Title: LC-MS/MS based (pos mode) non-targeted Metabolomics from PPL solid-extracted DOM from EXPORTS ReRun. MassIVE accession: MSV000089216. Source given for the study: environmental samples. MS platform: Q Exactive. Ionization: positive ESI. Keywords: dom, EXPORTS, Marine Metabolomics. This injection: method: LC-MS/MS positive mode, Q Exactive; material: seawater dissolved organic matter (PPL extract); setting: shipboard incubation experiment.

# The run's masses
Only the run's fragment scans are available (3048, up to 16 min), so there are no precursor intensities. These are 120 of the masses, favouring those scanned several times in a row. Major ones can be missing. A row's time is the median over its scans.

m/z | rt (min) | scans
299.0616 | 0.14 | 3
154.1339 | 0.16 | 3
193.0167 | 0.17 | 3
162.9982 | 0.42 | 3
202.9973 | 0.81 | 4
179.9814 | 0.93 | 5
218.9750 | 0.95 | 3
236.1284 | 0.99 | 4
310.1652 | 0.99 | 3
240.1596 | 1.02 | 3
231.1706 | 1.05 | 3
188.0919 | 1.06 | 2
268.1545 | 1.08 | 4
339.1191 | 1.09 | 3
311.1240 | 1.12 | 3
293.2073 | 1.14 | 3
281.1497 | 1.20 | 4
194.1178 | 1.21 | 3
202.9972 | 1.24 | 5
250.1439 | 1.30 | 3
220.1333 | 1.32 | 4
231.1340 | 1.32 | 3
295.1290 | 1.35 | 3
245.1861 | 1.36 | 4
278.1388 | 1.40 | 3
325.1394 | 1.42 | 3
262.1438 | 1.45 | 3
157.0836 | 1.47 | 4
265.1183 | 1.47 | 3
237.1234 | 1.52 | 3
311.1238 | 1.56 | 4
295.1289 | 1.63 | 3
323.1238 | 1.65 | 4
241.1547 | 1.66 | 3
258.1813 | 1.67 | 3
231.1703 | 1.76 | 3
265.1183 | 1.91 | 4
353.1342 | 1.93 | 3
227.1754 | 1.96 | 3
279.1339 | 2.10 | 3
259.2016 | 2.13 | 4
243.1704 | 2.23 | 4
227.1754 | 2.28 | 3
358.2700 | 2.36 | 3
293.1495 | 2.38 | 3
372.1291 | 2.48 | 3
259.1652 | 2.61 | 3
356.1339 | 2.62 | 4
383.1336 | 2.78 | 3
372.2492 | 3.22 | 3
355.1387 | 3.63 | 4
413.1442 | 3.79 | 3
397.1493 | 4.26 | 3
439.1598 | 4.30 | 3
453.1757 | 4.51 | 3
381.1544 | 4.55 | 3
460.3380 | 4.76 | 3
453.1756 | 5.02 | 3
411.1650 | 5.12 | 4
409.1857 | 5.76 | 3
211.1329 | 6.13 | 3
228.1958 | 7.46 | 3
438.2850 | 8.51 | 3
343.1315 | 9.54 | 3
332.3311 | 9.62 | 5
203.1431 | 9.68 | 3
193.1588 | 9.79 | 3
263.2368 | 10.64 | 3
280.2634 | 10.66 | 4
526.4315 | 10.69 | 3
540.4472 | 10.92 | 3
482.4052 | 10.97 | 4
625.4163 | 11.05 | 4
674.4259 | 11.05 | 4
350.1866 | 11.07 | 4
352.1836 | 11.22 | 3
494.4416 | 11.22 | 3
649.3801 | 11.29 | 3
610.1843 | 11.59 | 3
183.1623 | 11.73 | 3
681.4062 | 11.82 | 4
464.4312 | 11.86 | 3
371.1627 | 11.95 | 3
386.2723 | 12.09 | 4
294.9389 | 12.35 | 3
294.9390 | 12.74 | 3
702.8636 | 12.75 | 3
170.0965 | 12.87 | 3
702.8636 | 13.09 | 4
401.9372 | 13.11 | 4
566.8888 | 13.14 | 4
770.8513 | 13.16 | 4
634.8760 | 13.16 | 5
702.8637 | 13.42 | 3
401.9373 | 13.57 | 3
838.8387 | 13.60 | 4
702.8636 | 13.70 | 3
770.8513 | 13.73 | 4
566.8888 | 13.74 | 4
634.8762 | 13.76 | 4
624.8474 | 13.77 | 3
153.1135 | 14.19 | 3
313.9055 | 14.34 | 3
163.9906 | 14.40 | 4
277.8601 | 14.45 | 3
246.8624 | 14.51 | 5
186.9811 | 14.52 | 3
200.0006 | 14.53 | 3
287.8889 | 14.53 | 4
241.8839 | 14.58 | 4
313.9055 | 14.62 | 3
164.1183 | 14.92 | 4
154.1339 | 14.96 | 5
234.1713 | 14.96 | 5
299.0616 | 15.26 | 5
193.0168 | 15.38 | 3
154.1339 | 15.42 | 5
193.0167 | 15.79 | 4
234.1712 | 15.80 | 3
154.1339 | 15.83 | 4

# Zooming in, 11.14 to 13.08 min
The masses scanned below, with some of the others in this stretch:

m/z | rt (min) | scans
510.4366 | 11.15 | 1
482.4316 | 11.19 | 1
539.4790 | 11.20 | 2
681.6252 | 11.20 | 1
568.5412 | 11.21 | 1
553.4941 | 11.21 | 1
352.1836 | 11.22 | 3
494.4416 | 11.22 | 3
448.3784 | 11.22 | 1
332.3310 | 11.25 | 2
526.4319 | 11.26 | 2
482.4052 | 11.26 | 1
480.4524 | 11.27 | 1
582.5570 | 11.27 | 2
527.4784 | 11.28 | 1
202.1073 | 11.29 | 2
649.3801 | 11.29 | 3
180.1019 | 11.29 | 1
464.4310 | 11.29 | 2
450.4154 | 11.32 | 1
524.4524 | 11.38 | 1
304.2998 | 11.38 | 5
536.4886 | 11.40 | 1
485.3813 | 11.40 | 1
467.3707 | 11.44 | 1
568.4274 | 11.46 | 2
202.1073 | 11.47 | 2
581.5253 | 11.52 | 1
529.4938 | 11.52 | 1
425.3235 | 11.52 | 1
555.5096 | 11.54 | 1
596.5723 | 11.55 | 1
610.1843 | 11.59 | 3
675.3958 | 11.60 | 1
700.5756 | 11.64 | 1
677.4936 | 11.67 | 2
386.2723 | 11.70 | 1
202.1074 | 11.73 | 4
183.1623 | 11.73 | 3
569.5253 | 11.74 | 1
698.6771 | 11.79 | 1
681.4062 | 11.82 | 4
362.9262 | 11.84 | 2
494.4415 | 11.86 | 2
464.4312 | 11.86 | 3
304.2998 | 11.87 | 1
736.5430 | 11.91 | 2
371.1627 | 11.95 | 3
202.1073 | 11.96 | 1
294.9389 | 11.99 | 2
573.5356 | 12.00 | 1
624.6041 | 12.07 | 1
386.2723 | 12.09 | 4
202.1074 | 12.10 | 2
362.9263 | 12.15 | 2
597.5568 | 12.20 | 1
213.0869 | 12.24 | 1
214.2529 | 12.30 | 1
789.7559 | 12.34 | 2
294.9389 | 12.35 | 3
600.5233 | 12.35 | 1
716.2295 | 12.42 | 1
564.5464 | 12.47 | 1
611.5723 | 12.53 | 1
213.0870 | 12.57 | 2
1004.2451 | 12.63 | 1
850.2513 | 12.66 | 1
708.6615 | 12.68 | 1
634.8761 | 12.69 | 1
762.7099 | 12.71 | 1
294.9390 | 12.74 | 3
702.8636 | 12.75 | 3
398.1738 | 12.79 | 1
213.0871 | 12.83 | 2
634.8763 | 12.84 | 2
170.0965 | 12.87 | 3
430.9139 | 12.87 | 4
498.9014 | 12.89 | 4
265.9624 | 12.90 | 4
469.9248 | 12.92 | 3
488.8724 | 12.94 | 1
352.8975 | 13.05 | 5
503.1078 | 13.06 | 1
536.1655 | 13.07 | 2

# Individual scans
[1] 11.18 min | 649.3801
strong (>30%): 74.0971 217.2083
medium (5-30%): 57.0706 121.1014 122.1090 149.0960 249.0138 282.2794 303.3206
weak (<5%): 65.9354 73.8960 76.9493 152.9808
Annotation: Small ions: 149.0960 C10H13O+, 121.1014 C9H13+, 74.0971 C4H12N+. Formula: undetermined. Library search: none.

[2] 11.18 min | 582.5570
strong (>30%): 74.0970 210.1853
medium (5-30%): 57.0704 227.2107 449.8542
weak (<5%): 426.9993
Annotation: Small ions: 74.0970 C4H12N+, 57.0704 C4H9+. Candidate ion formulas, none certain: C35H72N3O3+, score 0.21. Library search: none.

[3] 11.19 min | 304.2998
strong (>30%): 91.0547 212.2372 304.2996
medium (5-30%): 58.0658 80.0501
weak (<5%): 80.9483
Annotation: [M]+ of C21H38N: Benzododecinium, CCCCCCCCCCCC[N+](C)(C)Cc1ccccc1, or an isomer much like it. Likely class: Benzene and substituted derivatives.
Annotated peaks: 304.2996: C21H38N+ precursor; 212.2372: C14H30N+ loss of C7H8; 91.0547: C7H7+; 80.0501: C5H6N+; 58.0658: C3H8N+

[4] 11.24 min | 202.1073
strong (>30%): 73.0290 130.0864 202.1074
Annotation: Composition C9H16NO4+; not identified further.
Annotated peaks: 202.1074: C9H16NO4+ precursor; 130.0864: C6H12NO2+ loss of C3H4O2; 73.0290: C3H5O2+ loss of C6H11NO2

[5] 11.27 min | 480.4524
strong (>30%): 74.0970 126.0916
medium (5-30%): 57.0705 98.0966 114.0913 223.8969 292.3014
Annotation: Candidate ion formulas, none certain: C29H58N3O2+, score 0.54. Under C29H58N3O2+: fragments: 292.3014 C20H38N+, 126.0916 C7H12NO+, 114.0913 C6H12NO+, 98.0966 C6H12N+, 74.0970 C4H12N+, 57.0705 C4H9+. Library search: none.

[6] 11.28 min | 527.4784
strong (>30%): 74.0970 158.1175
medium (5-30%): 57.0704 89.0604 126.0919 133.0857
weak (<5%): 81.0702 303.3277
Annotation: Small ions: 126.0919 C7H12NO+, 74.0970 C4H12N+, 57.0704 C4H9+. Formula: undetermined. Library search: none.

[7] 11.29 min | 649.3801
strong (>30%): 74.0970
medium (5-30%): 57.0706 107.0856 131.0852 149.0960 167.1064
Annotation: Small ions: 107.0856 C8H11+, 74.0970 C4H12N+. Formula: undetermined. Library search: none.

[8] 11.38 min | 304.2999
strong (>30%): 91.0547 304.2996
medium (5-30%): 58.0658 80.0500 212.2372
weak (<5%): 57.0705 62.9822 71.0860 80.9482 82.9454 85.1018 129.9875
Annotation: Composition C21H38N+; not identified further.
Annotated peaks: 304.2996: C21H38N+ precursor; 212.2372: C14H30N+ loss of C7H8; 91.0547: C7H7+; 85.1018: C6H13+; 80.0500: C5H6N+; 71.0860: C5H11+; 58.0658: C3H8N+; 57.0705: C4H9+

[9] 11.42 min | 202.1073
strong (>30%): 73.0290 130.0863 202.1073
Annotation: Composition C9H16NO4+; not identified further. Likely class: Carboxylic acids and derivatives.
Annotated peaks: 202.1073: C9H16NO4+ precursor; 130.0863: C6H12NO2+ loss of C3H4O2; 73.0290: C3H5O2+ loss of C6H11NO2

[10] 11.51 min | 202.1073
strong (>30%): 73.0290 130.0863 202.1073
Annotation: Composition C9H16NO4+; not identified further. Likely class: Carboxylic acids and derivatives.
Annotated peaks: 202.1073: C9H16NO4+ precursor; 130.0863: C6H12NO2+ loss of C3H4O2; 73.0290: C3H5O2+ loss of C6H11NO2

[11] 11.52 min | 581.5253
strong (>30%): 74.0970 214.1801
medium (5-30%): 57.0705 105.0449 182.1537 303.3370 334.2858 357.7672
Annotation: Small ions: 105.0449 C6H5N2+, 74.0970 C4H12N+. Candidate ion formulas, none certain: C35H69N2O4+, score 0.42. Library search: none.

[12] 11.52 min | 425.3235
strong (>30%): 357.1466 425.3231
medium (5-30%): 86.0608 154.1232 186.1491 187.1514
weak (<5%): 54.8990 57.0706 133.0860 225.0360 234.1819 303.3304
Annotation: Small ions: 154.1232 C9H16NO+, 133.0860 C6H13O3+. Formula: undetermined. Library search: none.

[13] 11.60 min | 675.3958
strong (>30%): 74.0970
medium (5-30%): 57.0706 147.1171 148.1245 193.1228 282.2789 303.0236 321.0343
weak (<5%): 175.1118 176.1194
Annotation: Small ions: 147.1171 C11H15+, 74.0970 C4H12N+. Formula: undetermined. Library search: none.

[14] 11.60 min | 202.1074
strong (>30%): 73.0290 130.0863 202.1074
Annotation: Composition C9H16NO4+; not identified further. Likely class: Carboxylic acids and derivatives.
Annotated peaks: 202.1074: C9H16NO4+ precursor; 130.0863: C6H12NO2+ loss of C3H4O2; 73.0290: C3H5O2+ loss of C6H11NO2

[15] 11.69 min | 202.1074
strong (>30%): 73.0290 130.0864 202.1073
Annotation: Composition C9H16NO4+; not identified further. Likely class: Carboxylic acids and derivatives.
Annotated peaks: 202.1073: C9H16NO4+ precursor; 130.0864: C6H12NO2+ loss of C3H4O2; 73.0290: C3H5O2+ loss of C6H11NO2

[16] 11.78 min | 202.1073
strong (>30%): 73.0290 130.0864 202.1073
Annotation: Composition C9H16NO4+; not identified further. Likely class: Carboxylic acids and derivatives.
Annotated peaks: 202.1073: C9H16NO4+ precursor; 130.0864: C6H12NO2+ loss of C3H4O2; 73.0290: C3H5O2+ loss of C6H11NO2

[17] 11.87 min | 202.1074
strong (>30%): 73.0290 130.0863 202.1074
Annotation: Composition C9H16NO4+; not identified further. Likely class: Carboxylic acids and derivatives.
Annotated peaks: 202.1074: C9H16NO4+ precursor; 130.0863: C6H12NO2+ loss of C3H4O2; 73.0290: C3H5O2+ loss of C6H11NO2

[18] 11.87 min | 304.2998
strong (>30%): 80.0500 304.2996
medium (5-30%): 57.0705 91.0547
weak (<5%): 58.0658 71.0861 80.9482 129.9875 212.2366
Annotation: [M]+ of C21H38N: Cetylpyridinium, CCCCCCCCCCCCCCCC[n+]1ccccc1, or an isomer much like it. Likely class: Pyridines and derivatives.
Annotated peaks: 304.2996: C21H38N+ precursor; 91.0547: C7H7+; 80.0500: C5H6N+; 71.0861: C5H11+; 58.0658: C3H8N+; 57.0705: C4H9+

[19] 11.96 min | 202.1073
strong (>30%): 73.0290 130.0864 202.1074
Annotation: Composition C9H16NO4+; not identified further. Likely class: Carboxylic acids and derivatives.
Annotated peaks: 202.1074: C9H16NO4+ precursor; 130.0864: C6H12NO2+ loss of C3H4O2; 73.0290: C3H5O2+ loss of C6H11NO2

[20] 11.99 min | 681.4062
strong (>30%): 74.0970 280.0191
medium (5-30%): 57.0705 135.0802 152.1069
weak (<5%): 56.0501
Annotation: Small ions: 152.1069 C9H14NO+, 74.0970 C4H12N+, 57.0705 C4H9+. Formula: undetermined. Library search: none.

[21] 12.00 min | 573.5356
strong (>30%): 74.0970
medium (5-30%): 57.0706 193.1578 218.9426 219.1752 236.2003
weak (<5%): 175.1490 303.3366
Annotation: Candidate ion formulas, none certain: C37H69N2O2+, score 0.59. Top candidate: [M+H]+ of C37H68N2O2. Under C37H69N2O2+: assigned product ions: 219.1752 C15H23O+, 175.1490 C13H19+, 74.0970 C4H12N+, 57.0706 C4H9+. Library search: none.

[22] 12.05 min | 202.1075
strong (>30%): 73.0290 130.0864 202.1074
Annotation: Composition C9H16NO4+; not identified further. Likely class: Carboxylic acids and derivatives.
Annotated peaks: 202.1074: C9H16NO4+ precursor; 130.0864: C6H12NO2+ loss of C3H4O2; 73.0290: C3H5O2+ loss of C6H11NO2

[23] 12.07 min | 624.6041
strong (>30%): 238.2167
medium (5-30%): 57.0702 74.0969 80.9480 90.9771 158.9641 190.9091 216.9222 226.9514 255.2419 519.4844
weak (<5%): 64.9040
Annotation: Small ions: 74.0969 C4H12N+, 57.0702 C4H9+. Formula: undetermined. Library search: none.

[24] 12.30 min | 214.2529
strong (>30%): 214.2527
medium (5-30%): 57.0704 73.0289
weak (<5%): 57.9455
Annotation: Composition C14H32N+; not identified further.

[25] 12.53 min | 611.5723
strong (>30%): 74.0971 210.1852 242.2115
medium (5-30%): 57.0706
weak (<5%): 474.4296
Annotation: Candidate ion formulas, none certain: C37H75N2O4+, score 0.77. Under C37H75N2O4+: assigned ions: 242.2115 C14H28NO2+, 210.1852 C13H24NO+, 74.0971 C4H12N+, 57.0706 C4H9+. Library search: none.

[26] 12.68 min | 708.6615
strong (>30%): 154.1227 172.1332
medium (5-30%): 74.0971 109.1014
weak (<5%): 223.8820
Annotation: Small ions: 172.1332 C9H18NO2+, 154.1227 C9H16NO+, 109.1014 C8H13+. Candidate ion formulas, none certain: C43H86N3O4+, score 0.08. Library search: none.

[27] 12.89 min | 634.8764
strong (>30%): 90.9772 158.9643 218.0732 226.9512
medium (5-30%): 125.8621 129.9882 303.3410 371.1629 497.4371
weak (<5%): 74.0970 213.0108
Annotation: Likely salt cluster ion.

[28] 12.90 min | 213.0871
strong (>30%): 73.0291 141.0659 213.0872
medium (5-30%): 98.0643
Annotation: Ion C9H13N2O4+, likely [M+H]+ of C9H12N2O4; structure open.
Annotated peaks: 213.0872: C9H13N2O4+ precursor; 141.0659: C6H9N2O2+ loss of C3H4O2; 73.0291: C3H5O2+ loss of C6H8N2O2

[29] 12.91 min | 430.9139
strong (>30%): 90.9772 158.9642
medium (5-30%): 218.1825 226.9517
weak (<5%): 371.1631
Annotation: Likely salt cluster ion.

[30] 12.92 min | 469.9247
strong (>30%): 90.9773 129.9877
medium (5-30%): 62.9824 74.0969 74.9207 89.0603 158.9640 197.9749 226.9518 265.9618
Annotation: Likely inorganic or metal-containing ion.

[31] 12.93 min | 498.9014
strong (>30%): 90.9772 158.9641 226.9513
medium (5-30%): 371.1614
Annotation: Likely salt cluster ion.

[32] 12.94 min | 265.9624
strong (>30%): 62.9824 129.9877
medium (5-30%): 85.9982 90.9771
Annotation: Likely inorganic or metal-containing ion.

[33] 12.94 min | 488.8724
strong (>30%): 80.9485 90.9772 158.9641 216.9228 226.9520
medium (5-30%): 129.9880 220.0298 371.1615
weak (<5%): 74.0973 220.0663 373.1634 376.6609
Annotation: Likely inorganic or metal-containing ion.

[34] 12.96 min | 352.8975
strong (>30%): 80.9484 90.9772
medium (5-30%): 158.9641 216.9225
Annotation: Likely inorganic or metal-containing ion.

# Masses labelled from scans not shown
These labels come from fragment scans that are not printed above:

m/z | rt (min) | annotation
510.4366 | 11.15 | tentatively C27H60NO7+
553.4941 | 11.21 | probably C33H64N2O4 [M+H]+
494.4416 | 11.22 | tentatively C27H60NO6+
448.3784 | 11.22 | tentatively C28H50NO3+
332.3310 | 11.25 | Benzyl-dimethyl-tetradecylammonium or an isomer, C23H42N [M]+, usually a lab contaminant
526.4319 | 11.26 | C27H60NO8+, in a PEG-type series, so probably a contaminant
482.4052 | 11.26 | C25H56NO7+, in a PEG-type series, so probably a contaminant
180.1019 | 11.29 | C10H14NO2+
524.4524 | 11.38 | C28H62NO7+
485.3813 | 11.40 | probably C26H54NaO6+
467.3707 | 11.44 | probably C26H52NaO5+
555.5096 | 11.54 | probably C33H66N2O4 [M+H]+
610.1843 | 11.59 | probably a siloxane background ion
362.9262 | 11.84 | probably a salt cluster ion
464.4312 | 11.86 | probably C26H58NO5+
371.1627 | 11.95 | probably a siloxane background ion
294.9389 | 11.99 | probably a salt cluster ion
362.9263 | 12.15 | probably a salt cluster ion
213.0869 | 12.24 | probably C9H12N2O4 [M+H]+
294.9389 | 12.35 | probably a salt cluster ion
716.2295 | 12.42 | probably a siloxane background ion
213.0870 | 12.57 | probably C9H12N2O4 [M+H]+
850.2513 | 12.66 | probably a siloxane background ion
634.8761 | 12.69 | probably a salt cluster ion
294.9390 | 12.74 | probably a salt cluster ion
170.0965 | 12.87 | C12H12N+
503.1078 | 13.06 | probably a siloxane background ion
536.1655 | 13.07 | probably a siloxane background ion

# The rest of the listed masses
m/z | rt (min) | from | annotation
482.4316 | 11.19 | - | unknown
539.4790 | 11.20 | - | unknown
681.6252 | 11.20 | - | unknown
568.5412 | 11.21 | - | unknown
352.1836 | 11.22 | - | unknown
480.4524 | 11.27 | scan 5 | unknown
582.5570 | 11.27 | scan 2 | unknown
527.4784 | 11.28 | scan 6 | unknown
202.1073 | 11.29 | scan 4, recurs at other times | C9H16NO4+ (perhaps background, or a peak's tail)
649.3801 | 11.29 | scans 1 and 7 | unknown
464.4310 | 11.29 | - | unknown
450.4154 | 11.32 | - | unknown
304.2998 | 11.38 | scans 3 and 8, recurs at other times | Benzododecinium or an isomer, C21H38N [M]+, usually a lab contaminant (perhaps background, or a peak's tail)
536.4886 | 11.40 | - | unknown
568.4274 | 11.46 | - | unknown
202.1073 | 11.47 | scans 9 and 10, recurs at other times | C9H16NO4+ (perhaps background, or a peak's tail)
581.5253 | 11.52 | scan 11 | unknown
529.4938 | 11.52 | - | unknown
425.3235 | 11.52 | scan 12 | unknown
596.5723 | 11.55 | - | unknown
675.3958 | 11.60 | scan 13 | unknown
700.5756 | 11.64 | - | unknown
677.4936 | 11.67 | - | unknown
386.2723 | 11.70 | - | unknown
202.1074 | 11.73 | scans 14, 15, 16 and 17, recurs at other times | C9H16NO4+ (perhaps background, or a peak's tail)
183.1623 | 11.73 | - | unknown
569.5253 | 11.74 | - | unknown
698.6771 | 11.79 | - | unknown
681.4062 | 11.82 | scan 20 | unknown
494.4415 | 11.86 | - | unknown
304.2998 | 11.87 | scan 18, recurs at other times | Cetylpyridinium or an isomer, C21H38N [M]+, usually a lab contaminant (perhaps background, or a peak's tail)
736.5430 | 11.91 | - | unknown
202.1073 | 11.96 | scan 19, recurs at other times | C9H16NO4+ (perhaps background, or a peak's tail)
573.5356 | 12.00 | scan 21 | unknown
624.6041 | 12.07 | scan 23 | unknown
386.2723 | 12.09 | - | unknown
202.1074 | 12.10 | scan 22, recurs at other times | C9H16NO4+ (perhaps background, or a peak's tail)
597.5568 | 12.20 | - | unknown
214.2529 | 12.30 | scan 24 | probably C14H32N+
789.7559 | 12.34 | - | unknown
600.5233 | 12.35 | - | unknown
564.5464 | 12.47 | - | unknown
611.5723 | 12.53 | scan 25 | unknown
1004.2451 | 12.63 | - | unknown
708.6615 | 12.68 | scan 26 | unknown
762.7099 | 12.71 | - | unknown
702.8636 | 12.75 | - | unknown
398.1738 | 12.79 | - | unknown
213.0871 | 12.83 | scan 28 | probably C9H12N2O4 [M+H]+
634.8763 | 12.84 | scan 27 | probably a salt cluster ion
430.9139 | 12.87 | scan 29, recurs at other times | probably a salt cluster ion (perhaps background, or a peak's tail)
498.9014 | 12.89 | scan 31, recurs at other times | probably a salt cluster ion (perhaps background, or a peak's tail)
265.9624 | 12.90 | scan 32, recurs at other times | probably an inorganic or metal-containing ion (perhaps background, or a peak's tail)
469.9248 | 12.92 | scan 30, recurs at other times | probably an inorganic or metal-containing ion (perhaps background, or a peak's tail)
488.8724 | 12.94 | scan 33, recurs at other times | probably an inorganic or metal-containing ion (perhaps background, or a peak's tail)
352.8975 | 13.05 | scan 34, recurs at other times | probably an inorganic or metal-containing ion (perhaps background, or a peak's tail)